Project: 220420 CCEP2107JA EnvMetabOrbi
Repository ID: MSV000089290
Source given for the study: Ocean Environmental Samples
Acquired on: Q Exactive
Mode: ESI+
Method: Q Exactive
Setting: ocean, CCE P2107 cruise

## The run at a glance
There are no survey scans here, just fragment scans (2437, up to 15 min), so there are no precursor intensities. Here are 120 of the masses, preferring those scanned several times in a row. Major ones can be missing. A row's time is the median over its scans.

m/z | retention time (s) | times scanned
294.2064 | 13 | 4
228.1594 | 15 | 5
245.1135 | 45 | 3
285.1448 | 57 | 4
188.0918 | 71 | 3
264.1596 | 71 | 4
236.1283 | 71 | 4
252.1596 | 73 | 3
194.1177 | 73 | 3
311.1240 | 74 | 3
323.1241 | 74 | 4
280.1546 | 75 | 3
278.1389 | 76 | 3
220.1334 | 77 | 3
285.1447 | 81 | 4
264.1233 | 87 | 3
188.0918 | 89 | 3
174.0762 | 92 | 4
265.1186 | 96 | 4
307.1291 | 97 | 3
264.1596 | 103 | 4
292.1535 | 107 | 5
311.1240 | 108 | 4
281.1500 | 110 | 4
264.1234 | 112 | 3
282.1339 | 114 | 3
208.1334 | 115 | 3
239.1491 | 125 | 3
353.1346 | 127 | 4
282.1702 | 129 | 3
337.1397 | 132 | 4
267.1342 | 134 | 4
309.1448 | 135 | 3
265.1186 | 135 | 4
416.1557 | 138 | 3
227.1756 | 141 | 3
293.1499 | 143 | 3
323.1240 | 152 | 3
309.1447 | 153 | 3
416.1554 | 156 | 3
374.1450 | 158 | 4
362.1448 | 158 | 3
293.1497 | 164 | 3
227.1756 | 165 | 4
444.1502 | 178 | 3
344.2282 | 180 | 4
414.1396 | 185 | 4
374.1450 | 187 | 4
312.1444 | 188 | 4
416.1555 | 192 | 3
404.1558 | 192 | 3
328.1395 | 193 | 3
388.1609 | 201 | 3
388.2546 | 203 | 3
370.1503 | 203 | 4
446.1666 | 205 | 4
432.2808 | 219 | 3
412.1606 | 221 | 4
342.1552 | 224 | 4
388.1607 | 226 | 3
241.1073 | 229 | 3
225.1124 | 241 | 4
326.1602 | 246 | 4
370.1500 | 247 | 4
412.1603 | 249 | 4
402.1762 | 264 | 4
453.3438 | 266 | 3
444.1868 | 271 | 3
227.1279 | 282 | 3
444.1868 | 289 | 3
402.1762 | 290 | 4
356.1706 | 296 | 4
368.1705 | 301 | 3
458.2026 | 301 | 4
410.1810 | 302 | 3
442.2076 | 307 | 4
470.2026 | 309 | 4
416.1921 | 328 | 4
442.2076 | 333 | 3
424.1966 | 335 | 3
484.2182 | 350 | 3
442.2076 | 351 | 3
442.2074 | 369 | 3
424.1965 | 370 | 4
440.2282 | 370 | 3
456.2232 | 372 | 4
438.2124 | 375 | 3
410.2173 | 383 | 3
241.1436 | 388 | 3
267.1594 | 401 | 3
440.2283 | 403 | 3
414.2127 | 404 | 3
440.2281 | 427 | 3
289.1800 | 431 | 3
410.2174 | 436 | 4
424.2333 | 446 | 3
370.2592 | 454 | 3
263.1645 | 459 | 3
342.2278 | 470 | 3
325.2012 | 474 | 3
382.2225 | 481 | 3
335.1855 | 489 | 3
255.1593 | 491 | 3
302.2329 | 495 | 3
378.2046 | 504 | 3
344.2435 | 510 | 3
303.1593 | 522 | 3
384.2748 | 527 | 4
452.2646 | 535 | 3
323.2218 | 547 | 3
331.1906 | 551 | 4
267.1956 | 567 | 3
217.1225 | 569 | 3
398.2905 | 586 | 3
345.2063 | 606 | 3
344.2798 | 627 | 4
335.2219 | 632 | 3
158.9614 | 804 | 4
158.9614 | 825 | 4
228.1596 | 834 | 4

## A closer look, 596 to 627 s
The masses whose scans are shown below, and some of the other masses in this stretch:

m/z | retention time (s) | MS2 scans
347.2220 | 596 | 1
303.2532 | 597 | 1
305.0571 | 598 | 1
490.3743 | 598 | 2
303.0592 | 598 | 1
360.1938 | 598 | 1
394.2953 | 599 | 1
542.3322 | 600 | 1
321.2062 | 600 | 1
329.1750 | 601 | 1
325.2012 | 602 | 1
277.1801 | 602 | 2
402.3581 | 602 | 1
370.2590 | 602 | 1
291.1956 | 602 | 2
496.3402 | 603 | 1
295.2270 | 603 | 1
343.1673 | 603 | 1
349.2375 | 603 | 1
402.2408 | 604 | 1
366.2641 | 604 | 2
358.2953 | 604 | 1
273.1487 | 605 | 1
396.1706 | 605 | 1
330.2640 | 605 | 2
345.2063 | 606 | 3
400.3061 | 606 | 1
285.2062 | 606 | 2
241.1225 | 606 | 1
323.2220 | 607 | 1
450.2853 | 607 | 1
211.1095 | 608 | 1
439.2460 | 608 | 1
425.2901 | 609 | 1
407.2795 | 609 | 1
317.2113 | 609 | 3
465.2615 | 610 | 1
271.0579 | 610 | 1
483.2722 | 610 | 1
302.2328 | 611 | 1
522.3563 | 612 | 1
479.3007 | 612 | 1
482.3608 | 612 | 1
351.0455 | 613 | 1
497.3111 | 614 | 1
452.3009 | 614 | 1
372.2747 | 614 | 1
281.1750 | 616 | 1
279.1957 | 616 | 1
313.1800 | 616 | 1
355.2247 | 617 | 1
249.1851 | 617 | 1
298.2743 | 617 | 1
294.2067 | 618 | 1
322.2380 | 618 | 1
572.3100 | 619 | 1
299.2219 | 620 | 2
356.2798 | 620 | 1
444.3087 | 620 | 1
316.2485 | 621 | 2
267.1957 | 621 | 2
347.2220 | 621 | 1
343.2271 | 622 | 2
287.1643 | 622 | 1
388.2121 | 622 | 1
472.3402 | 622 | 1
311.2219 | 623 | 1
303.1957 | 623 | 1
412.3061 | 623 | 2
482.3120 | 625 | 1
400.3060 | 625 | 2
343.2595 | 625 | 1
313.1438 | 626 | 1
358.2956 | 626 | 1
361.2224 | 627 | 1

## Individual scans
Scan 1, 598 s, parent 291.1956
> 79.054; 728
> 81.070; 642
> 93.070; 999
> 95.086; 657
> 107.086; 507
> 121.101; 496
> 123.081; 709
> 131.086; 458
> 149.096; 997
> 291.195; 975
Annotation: Ion formula C18H27O3+; adduct and structure open.
Peaks:
291.195: precursor
149.096: C10H13O+
131.086: C10H11+
123.081: C8H11O+
107.086: C8H11+
95.086: C7H11+
93.070: C7H9+
81.070: C6H9+
79.054: C6H7+

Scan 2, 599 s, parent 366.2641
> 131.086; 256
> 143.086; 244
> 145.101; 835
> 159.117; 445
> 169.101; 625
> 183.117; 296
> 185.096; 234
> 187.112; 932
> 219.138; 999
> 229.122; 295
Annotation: Ion formula C21H36NO4+; adduct and structure open.
Peaks:
219.138: C14H19O2+
187.112: C13H15O+
185.096: C13H13O+
183.117: C14H15+
169.101: C13H13+
159.117: C12H15+
143.086: C11H11+
131.086: C10H11+

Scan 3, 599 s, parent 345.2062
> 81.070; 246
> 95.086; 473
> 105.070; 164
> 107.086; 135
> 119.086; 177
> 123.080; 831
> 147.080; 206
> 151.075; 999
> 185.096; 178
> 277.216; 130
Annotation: Ion formula C21H29O4+; adduct and structure open.
Peaks:
185.096: C13H13O+
151.075: C9H11O2+
147.080: C10H11O+
123.080: C8H11O+
119.086: C9H11+
107.086: C8H11+
105.070: C8H9+
95.086: C7H11+
81.070: C6H9+

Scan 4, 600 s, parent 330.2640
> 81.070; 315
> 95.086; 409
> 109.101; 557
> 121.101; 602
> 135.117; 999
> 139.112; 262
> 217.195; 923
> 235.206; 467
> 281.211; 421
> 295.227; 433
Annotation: Ion formula C18H36NO4+; adduct and structure open.
Peaks:
295.227: C18H31O3+ loss of H2O + NH3
281.211: C17H29O3+
235.206: C16H27O+
217.195: C16H25+
139.112: C9H15O+
135.117: C10H15+
109.101: C8H13+
95.086: C7H11+
81.070: C6H9+

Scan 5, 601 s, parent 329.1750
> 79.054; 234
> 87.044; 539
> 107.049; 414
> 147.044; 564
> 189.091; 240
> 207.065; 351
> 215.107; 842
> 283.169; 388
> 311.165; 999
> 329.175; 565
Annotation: Ion formula C20H25O4+; adduct and structure open.
Peaks:
329.175: precursor
311.165: C20H23O3+ loss of H2O
283.169: C19H23O2+ loss of CH2O2
215.107: C14H15O2+
207.065: C11H11O4+
189.091: C12H13O2+
147.044: C9H7O2+
107.049: C7H7O+
87.044: C4H7O2+
79.054: C6H7+

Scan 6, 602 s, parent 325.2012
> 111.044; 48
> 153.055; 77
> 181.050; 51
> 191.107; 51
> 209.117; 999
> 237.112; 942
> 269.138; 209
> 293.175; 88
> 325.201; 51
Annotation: Ion formula probably C18H29O5+.
Peaks:
325.201: precursor
293.175: C17H25O4+ loss of CH4O
269.138: C14H21O5+ loss of C4H8
237.112: C13H17O4+ loss of C5H12O
209.117: C12H17O3+
191.107: C12H15O2+
181.050: C9H9O4+
153.055: C8H9O3+
111.044: C6H7O2+

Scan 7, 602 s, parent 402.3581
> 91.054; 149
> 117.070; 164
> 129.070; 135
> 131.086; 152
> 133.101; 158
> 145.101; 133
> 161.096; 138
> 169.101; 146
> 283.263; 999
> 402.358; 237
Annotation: Ranked ion formulas (unconfirmed): C23H48NO4+ 0.90. Top candidate: [M+NH4]+ of C23H44O4. Under C23H48NO4+: peaks explained: 283.263 C18H35O2+, 161.096 C11H13O+, 131.086 C10H11+, 129.070 C10H9+, 117.070 C9H9+, 91.054 C7H7+. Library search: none.

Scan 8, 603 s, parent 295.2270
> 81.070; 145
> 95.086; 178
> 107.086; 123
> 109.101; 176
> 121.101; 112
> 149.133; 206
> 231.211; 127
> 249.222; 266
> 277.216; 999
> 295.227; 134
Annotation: Ion formula C18H31O3+; adduct and structure open.
Peaks:
295.227: precursor
277.216: C18H29O2+ loss of H2O
249.222: C17H29O+ loss of CH2O2
231.211: C17H27+ loss of CH2O2 + H2O
149.133: C11H17+
109.101: C8H13+
107.086: C8H11+
95.086: C7H11+
81.070: C6H9+

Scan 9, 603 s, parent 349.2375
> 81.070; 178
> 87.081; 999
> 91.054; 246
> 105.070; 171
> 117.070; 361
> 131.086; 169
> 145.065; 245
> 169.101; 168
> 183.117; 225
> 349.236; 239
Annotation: Likely formula C21H32O4 ([M+H]+, ion C21H33O4+).
Peaks:
349.236: precursor
183.117: C14H15+
169.101: C13H13+
145.065: C10H9O+
131.086: C10H11+
117.070: C9H9+
105.070: C8H9+
91.054: C7H7+
87.081: C5H11O+
81.070: C6H9+

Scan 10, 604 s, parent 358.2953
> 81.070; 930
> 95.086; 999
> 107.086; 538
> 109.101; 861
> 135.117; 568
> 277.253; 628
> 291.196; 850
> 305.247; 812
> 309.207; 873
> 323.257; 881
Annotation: Ion formula C20H40NO4+; adduct and structure open.
Peaks:
305.247: C20H33O2+ loss of 2 H2O + NH3
277.253: C19H33O+
135.117: C10H15+
109.101: C8H13+
107.086: C8H11+
95.086: C7H11+
81.070: C6H9+

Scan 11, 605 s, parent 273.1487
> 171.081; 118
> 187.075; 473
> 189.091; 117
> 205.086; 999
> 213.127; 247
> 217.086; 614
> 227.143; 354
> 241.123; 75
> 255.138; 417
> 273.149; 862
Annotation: Ion formula C17H21O3+; adduct and structure open.
Peaks:
273.149: precursor
255.138: C17H19O2+ loss of H2O
241.123: C16H17O2+ loss of CH4O
227.143: C16H19O+ loss of CH2O2
217.086: C13H13O3+ loss of C4H8
213.127: C15H17O+ loss of C2H4O2
205.086: C12H13O3+ loss of C5H8
189.091: C12H13O2+ loss of C5H8O
187.075: C12H11O2+ loss of C5H10O
171.081: C12H11O+

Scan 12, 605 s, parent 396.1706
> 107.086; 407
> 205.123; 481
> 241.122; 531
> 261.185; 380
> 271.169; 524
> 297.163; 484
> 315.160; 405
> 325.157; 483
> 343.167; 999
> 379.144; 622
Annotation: Ion formula C18H32Cl2NO4+; adduct and structure open.
Peaks:
379.144: C18H29Cl2O4+ loss of NH3
315.160: C16H26ClNO3+•
297.163: C17H26ClO2+
261.185: C17H25O2+
241.122: C13H20ClNO+•
205.123: C13H17O2+
107.086: C8H11+

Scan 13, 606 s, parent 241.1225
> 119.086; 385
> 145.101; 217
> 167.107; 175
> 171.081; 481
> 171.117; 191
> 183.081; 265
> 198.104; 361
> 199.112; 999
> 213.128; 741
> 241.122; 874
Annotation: Ion formula C16H17O2+; adduct and structure open.
Peaks:
241.122: precursor
213.128: C15H17O+ loss of CO
199.112: C14H15O+ loss of C2H2O
198.104: C14H14O+•
183.081: C13H11O+ loss of C3H6O
171.117: C13H15+ loss of C3H2O2
171.081: C12H11O+ loss of C4H6O
119.086: C9H11+

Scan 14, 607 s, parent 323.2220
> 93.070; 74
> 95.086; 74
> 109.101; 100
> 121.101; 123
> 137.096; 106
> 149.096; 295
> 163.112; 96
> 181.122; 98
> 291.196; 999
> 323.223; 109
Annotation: Ion formula C19H31O4+; adduct and structure open.
Peaks:
323.223: precursor
291.196: C18H27O3+ loss of CH4O
181.122: C11H17O2+
163.112: C11H15O+
149.096: C10H13O+
137.096: C9H13O+
109.101: C8H13+
95.086: C7H11+
93.070: C7H9+

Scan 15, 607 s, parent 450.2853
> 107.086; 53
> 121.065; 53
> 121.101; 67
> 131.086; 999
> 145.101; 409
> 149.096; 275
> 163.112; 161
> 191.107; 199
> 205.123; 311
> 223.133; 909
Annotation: Ion formula C25H40NO6+; adduct and structure open.
Peaks:
223.133: C13H19O3+
205.123: C13H17O2+
191.107: C12H15O2+
163.112: C11H15O+
149.096: C10H13O+
131.086: C10H11+
121.065: C8H9O+
107.086: C8H11+

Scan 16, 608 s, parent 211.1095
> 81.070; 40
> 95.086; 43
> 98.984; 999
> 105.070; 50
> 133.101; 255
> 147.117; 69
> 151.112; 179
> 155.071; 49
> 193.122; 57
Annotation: Likely formula C8H19O4P ([M+H]+, ion C8H20O4P+).
Ranked candidates for C8H19O4P [M+H]+:
Di-n-butyl phosphate, CCCCOP(=O)(O)OCCCC, p=0.36
other, p=0.64
Peaks:
105.070: C8H9+
98.984: H4O4P+
95.086: C7H11+
81.070: C6H9+

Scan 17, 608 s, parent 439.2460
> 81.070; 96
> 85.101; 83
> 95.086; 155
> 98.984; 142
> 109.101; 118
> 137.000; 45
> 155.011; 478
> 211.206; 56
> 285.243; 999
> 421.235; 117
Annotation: Ion formula C20H40O8P+; adduct and structure open. Class: Glycerophospholipids.
Peaks:
421.235: C20H38O7P+ loss of H2O
285.243: C17H33O3+
211.206: C14H27O+
155.011: C3H8O5P+
137.000: C3H6O4P+
109.101: C8H13+
98.984: H4O4P+
95.086: C7H11+
85.101: C6H13+
81.070: C6H9+

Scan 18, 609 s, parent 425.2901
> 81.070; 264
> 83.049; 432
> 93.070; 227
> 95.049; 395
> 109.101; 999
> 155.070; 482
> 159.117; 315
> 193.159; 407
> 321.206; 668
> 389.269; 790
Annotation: Ion formula C24H41O6+; adduct and structure open.
Peaks:
389.269: C24H37O4+ loss of 2 H2O
321.206: C19H29O4+
193.159: C13H21O+
159.117: C12H15+
155.070: C8H11O3+
109.101: C8H13+
95.049: C6H7O+
93.070: C7H9+
83.049: C5H7O+
81.070: C6H9+

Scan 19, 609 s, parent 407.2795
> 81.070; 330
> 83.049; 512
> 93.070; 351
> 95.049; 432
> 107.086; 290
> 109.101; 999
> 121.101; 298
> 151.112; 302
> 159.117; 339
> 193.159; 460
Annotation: Ion formula C24H39O5+; adduct and structure open.
Peaks:
193.159: C13H21O+
159.117: C12H15+
151.112: C10H15O+
109.101: C8H13+
107.086: C8H11+
95.049: C6H7O+
93.070: C7H9+
83.049: C5H7O+
81.070: C6H9+

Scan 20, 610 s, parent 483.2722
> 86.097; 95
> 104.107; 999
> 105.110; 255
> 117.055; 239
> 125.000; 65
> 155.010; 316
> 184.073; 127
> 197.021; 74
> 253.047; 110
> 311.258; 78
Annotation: Ion formula C22H44O9P+; adduct and structure open. Some main peaks are unassigned, so the spectrum may be mixed.

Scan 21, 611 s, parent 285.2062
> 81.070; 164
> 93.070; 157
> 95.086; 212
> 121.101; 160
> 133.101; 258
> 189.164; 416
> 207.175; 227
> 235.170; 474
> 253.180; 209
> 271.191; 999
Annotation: Likely formula C16H28O4 ([M+H]+, ion C16H29O4+).
Peaks:
271.191: C15H27O4+ loss of CH2
253.180: C15H25O3+ loss of CH4O
235.170: C15H23O2+
207.175: C14H23O+ loss of C2H6O3
189.164: C14H21+
95.086: C7H11+
93.070: C7H9+
81.070: C6H9+

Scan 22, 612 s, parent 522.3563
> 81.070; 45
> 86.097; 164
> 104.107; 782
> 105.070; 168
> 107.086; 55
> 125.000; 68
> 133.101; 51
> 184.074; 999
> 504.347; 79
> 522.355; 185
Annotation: Level 3: LPC 18:1 | C26H52NO7P | [M+H]+.
Peaks:
522.355: precursor
504.347: C26H51NO6P+ loss of H2O
184.074: C5H15NO4P+
125.000: C2H6O4P+
107.086: C8H11+
105.070: C8H9+
104.107: C5H14NO+
86.097: C5H12N+
81.070: C6H9+

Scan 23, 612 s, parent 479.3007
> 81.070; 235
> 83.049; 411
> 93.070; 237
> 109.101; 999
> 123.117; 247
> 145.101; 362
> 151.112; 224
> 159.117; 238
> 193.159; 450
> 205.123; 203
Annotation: Ion formula C27H43O7+; adduct and structure open.
Peaks:
205.123: C13H17O2+
193.159: C13H21O+
159.117: C12H15+
151.112: C10H15O+
123.117: C9H15+
109.101: C8H13+
93.070: C7H9+
83.049: C5H7O+
81.070: C6H9+

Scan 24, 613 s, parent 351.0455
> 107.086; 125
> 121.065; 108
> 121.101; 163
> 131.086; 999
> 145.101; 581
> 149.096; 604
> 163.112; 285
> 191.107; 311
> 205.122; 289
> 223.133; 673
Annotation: Fragments with one fitting formula: 149.096 C10H13O+, 131.086 C10H11+, 121.065 C8H9O+, 107.086 C8H11+. No formula scored well. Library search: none.

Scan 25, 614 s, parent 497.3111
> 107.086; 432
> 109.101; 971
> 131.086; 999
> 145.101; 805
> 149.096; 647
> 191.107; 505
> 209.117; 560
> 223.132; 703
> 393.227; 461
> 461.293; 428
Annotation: Ion formula C27H45O8+; adduct and structure open.
Peaks:
393.227: C22H33O6+
223.132: C13H19O3+
209.117: C12H17O3+
191.107: C12H15O2+
149.096: C10H13O+
131.086: C10H11+
109.101: C8H13+
107.086: C8H11+

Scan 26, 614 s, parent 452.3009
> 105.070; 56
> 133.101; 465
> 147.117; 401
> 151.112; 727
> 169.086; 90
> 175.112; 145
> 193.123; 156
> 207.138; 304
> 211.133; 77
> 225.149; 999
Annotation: Likely formula C25H38O6 ([M+NH4]+, ion C25H42NO6+). Class: Fatty Acyls.
Peaks:
225.149: C13H21O3+
211.133: C12H19O3+
207.138: C13H19O2+
193.123: C12H17O2+
175.112: C12H15O+
169.086: C9H13O3+
151.112: C10H15O+
147.117: C11H15+
105.070: C8H9+

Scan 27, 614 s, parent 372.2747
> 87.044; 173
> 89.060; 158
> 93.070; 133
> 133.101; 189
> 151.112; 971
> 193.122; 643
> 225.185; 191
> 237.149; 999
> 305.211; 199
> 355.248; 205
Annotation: Likely formula C20H34O5 ([M+NH4]+, ion C20H38NO5+).
Ranked candidates for C20H34O5 [M+NH4]+:
CCC=CCC1C(=O)CCC1CC(=O)OCCOCCOCCCC (in silico), p=0.15
other, p=0.85
Peaks:
355.248: C20H35O5+ loss of NH3
305.211: C19H29O3+
225.185: C14H25O2+
193.122: C12H17O2+
151.112: C10H15O+
93.070: C7H9+
87.044: C4H7O2+

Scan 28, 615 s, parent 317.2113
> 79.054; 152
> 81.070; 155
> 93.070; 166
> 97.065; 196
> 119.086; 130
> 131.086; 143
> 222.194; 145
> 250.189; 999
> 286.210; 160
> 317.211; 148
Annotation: Likely formula C20H28O3 ([M+H]+, ion C20H29O3+).
Ranked candidates for C20H28O3 [M+H]+:
CCC=CC=COC=CC=CCC=CCC=CCCCC(=O)O, p=0.08
C=CC1(C)CC2CCC3C(C)(C(=O)O)CCCC3(C)C2=CC1=O, p=0.03
other, p=0.89
Peaks:
317.211: precursor
131.086: C10H11+
119.086: C9H11+
97.065: C6H9O+
93.070: C7H9+
81.070: C6H9+
79.054: C6H7+

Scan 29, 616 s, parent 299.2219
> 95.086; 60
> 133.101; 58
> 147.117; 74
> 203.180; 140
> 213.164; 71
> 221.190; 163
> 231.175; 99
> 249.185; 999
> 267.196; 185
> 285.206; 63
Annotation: Tentatively the lipid FA 16:2;O2 methyl ester (C17H30O4, [M+H]+).
Peaks:
285.206: C16H29O4+ loss of CH2
267.196: C16H27O3+ loss of CH4O
249.185: C16H25O2+
231.175: C16H23O+
221.190: C15H25O+ loss of C2H6O3
213.164: C16H21+
203.180: C15H23+
147.117: C11H15+
95.086: C7H11+

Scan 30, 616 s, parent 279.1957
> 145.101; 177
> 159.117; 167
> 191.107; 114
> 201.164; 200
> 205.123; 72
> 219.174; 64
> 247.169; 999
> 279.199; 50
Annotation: Ion formula C17H27O3+; adduct and structure open.
Peaks:
279.199: precursor
247.169: C16H23O2+ loss of CH4O
219.174: C15H23O+ loss of C2H4O2
205.123: C13H17O2+ loss of C4H10O
201.164: C15H21+ loss of C2H6O3
191.107: C12H15O2+ loss of C5H12O
159.117: C12H15+

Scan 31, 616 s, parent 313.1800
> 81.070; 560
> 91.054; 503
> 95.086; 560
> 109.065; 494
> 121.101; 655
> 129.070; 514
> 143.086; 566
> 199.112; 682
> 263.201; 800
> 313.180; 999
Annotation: Ion formula probably C20H25O3+.
Peaks:
313.180: precursor
199.112: C14H15O+
143.086: C11H11+
129.070: C10H9+
109.065: C7H9O+
95.086: C7H11+
91.054: C7H7+
81.070: C6H9+

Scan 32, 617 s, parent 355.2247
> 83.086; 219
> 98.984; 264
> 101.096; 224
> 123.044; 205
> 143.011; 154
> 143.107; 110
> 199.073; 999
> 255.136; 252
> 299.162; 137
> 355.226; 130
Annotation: Likely formula C16H35O6P ([M+H]+, ion C16H36O6P+). Class: Organic phosphoric acids and derivatives.
Ranked candidates for C16H35O6P [M+H]+:
CCCCOCCOP(=O)(OCCCC)OCCOCCCC (in silico), p=0.22
other, p=0.78
Peaks:
355.226: precursor
299.162: C12H28O6P+ loss of C4H8
255.136: C10H24O5P+
199.073: C6H16O5P+
143.107: C8H15O2+
143.011: C2H8O5P+
123.044: C7H7O2+
101.096: C6H13O+
98.984: H4O4P+
83.086: C6H11+

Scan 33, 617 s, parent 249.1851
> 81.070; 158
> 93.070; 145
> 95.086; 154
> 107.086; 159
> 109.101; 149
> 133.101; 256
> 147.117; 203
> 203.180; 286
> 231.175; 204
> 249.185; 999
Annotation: Ion formula C16H25O2+; adduct and structure open.
Peaks:
249.185: precursor
231.175: C16H23O+ loss of H2O
203.180: C15H23+ loss of CH2O2
147.117: C11H15+
109.101: C8H13+
107.086: C8H11+
95.086: C7H11+
93.070: C7H9+
81.070: C6H9+

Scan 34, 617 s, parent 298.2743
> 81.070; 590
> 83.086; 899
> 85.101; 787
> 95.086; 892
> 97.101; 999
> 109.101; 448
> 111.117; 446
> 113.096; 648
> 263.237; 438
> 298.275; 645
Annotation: Ion formula C18H36NO2+; adduct and structure open.
Peaks:
298.275: precursor
263.237: C18H31O+ loss of H2O + NH3
113.096: C7H13O+
111.117: C8H15+
109.101: C8H13+
97.101: C7H13+
95.086: C7H11+
85.101: C6H13+
83.086: C6H11+
81.070: C6H9+

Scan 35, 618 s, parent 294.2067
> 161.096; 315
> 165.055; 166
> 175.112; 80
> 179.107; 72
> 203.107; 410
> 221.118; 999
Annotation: Ion formula C17H28NO3+; adduct and structure open. Class: Benzene and substituted derivatives.
Peaks:
221.118: C13H17O3+ loss of C4H11N
179.107: C11H15O2+
175.112: C12H15O+
165.055: C9H9O3+
161.096: C11H13O+

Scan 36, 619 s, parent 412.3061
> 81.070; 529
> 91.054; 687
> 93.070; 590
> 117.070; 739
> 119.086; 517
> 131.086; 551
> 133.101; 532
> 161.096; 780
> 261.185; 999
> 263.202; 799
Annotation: Ion formula probably C23H42NO5+.
Peaks:
263.202: C17H27O2+
161.096: C11H13O+
131.086: C10H11+
119.086: C9H11+
117.070: C9H9+
93.070: C7H9+
91.054: C7H7+
81.070: C6H9+

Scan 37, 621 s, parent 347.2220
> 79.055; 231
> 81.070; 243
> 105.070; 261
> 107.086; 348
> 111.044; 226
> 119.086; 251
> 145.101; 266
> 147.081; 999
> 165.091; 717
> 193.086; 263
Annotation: Likely formula C21H30O4 ([M+H]+, ion C21H31O4+).
Peaks:
193.086: C11H13O3+
165.091: C10H13O2+
147.081: C10H11O+
119.086: C9H11+
111.044: C6H7O2+
107.086: C8H11+
105.070: C8H9+
81.070: C6H9+
79.055: C6H7+

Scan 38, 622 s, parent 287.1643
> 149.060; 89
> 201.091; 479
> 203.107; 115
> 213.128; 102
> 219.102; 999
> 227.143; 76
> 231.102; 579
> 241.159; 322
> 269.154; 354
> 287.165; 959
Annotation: Ion formula C18H23O3+; adduct and structure open.
Peaks:
287.165: precursor
269.154: C18H21O2+ loss of H2O
241.159: C17H21O+ loss of CH2O2
231.102: C14H15O3+ loss of C4H8
227.143: C16H19O+ loss of C2H4O2
219.102: C13H15O3+ loss of C5H8
213.128: C15H17O+ loss of C3H6O2
203.107: C13H15O2+ loss of C5H8O
201.091: C13H13O2+ loss of C5H10O
149.060: C9H9O2+

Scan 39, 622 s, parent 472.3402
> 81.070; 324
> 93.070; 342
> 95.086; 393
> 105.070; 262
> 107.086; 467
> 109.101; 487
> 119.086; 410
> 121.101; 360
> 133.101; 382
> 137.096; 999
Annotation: Fragments with one fitting formula: 137.096 C9H13O+, 119.086 C9H11+, 109.101 C8H13+, 107.086 C8H11+, 105.070 C8H9+, 95.086 C7H11+, 93.070 C7H9+, 81.070 C6H9+. No formula scored well. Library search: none.

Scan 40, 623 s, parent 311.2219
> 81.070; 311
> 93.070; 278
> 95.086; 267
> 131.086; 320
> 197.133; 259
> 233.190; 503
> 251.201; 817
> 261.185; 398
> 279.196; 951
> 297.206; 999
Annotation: Ion formula C18H31O4+; adduct and structure open.
Peaks:
297.206: C17H29O4+ loss of CH2
279.196: C17H27O3+ loss of CH4O
261.185: C17H25O2+
251.201: C16H27O2+ loss of C2H4O2
233.190: C16H25O+ loss of C2H6O3
197.133: C15H17+
131.086: C10H11+
95.086: C7H11+
93.070: C7H9+
81.070: C6H9+

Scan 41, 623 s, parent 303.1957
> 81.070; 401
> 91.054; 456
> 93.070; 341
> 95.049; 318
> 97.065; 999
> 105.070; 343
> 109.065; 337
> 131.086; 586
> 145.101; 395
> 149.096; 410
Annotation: Ion formula C19H27O3+; adduct and structure open.
Peaks:
149.096: C10H13O+
131.086: C10H11+
109.065: C7H9O+
105.070: C8H9+
97.065: C6H9O+
95.049: C6H7O+
93.070: C7H9+
91.054: C7H7+
81.070: C6H9+

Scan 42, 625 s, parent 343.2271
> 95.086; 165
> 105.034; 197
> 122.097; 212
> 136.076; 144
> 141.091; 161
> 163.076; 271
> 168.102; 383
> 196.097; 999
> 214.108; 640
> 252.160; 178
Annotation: Ion formula C22H31O3+; adduct and structure open. This scan alone may not settle the call. Some main peaks are unassigned, so the spectrum may be mixed.

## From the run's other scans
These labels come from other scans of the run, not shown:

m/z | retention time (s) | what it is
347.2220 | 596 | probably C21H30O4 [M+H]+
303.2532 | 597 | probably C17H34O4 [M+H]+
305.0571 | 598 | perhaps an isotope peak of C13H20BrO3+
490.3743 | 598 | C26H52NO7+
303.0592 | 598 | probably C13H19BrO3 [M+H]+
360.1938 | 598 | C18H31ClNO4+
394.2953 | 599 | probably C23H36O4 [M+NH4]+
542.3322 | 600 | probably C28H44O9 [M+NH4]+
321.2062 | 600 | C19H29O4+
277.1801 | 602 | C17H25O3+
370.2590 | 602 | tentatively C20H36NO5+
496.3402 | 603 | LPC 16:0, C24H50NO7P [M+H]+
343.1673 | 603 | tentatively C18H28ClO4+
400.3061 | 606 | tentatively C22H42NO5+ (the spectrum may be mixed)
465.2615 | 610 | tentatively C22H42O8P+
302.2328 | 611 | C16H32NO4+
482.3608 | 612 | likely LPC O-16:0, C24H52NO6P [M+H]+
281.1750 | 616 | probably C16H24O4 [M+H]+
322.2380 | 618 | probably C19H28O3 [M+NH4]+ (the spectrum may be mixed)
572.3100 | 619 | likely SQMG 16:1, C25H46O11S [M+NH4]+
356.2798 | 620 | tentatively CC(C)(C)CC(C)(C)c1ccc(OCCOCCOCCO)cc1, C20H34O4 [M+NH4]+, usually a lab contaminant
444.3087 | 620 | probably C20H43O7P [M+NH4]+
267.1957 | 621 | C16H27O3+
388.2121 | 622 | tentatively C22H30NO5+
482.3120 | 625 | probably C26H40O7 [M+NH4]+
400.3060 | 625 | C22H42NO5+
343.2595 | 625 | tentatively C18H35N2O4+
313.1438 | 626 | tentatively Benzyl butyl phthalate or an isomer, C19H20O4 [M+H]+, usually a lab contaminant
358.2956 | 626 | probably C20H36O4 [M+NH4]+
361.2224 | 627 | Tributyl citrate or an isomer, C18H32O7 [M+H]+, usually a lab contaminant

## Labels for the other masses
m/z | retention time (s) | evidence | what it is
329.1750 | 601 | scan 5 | C20H25O4+
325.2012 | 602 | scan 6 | tentatively C18H29O5+
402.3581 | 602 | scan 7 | not assigned
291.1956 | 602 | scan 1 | C18H27O3+
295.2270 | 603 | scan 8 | C18H31O3+
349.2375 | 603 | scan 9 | probably C21H32O4 [M+H]+
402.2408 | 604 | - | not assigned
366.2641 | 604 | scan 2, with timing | probably [M+NH4]+ of the molecule that gives 349.2375 (C21H32O4)
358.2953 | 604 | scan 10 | C20H40NO4+
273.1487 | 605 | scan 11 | C17H21O3+
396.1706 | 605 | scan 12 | C18H32Cl2NO4+
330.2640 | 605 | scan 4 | C18H36NO4+
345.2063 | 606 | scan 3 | C21H29O4+
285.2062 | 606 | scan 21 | probably C16H28O4 [M+H]+
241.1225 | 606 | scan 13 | C16H17O2+
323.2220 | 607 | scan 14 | C19H31O4+
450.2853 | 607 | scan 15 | C25H40NO6+
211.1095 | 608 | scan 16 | probably C8H19O4P [M+H]+
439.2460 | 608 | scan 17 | C20H40O8P+
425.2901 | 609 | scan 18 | C24H41O6+
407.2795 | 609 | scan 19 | C24H39O5+
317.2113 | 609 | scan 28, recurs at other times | probably C20H28O3 [M+H]+ (perhaps background, or a peak's tail)
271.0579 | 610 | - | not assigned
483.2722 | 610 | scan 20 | probably C22H44O9P+ (the spectrum may be mixed)
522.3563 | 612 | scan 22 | LPC 18:1, C26H52NO7P [M+H]+
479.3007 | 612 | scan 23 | C27H43O7+
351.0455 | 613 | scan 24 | not assigned
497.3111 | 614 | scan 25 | C27H45O8+
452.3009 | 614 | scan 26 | probably C25H38O6 [M+NH4]+
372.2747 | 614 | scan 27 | probably C20H34O5 [M+NH4]+
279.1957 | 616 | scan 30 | C17H27O3+
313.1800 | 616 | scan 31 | tentatively C20H25O3+
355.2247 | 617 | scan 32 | probably C16H35O6P [M+H]+
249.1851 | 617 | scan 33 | C16H25O2+
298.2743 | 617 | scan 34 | C18H36NO2+
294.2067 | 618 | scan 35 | C17H28NO3+
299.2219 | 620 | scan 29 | tentatively FA 16:2;O2 methyl ester, C17H30O4 [M+H]+
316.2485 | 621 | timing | probably [M+NH4]+ of the molecule that gives 299.2219 (tentatively FA 16:2;O2 methyl ester)
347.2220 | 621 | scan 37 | probably C21H30O4 [M+H]+
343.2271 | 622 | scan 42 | probably C22H31O3+ (the spectrum may be mixed)
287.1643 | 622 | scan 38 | C18H23O3+
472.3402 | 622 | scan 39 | not assigned
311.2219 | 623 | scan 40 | C18H31O4+
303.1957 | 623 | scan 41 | C19H27O3+
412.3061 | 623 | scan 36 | tentatively C23H42NO5+

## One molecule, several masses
- At 603 s, 2 masses probably come from one molecule, C21H32O4: 349.2375 [M+H]+ and 366.2641 [M+NH4]+.
- At 620 s, 2 masses probably come from one molecule, tentatively FA 16:2;O2 methyl ester (C17H30O4): 299.2219 [M+H]+ and 316.2485 [M+NH4]+.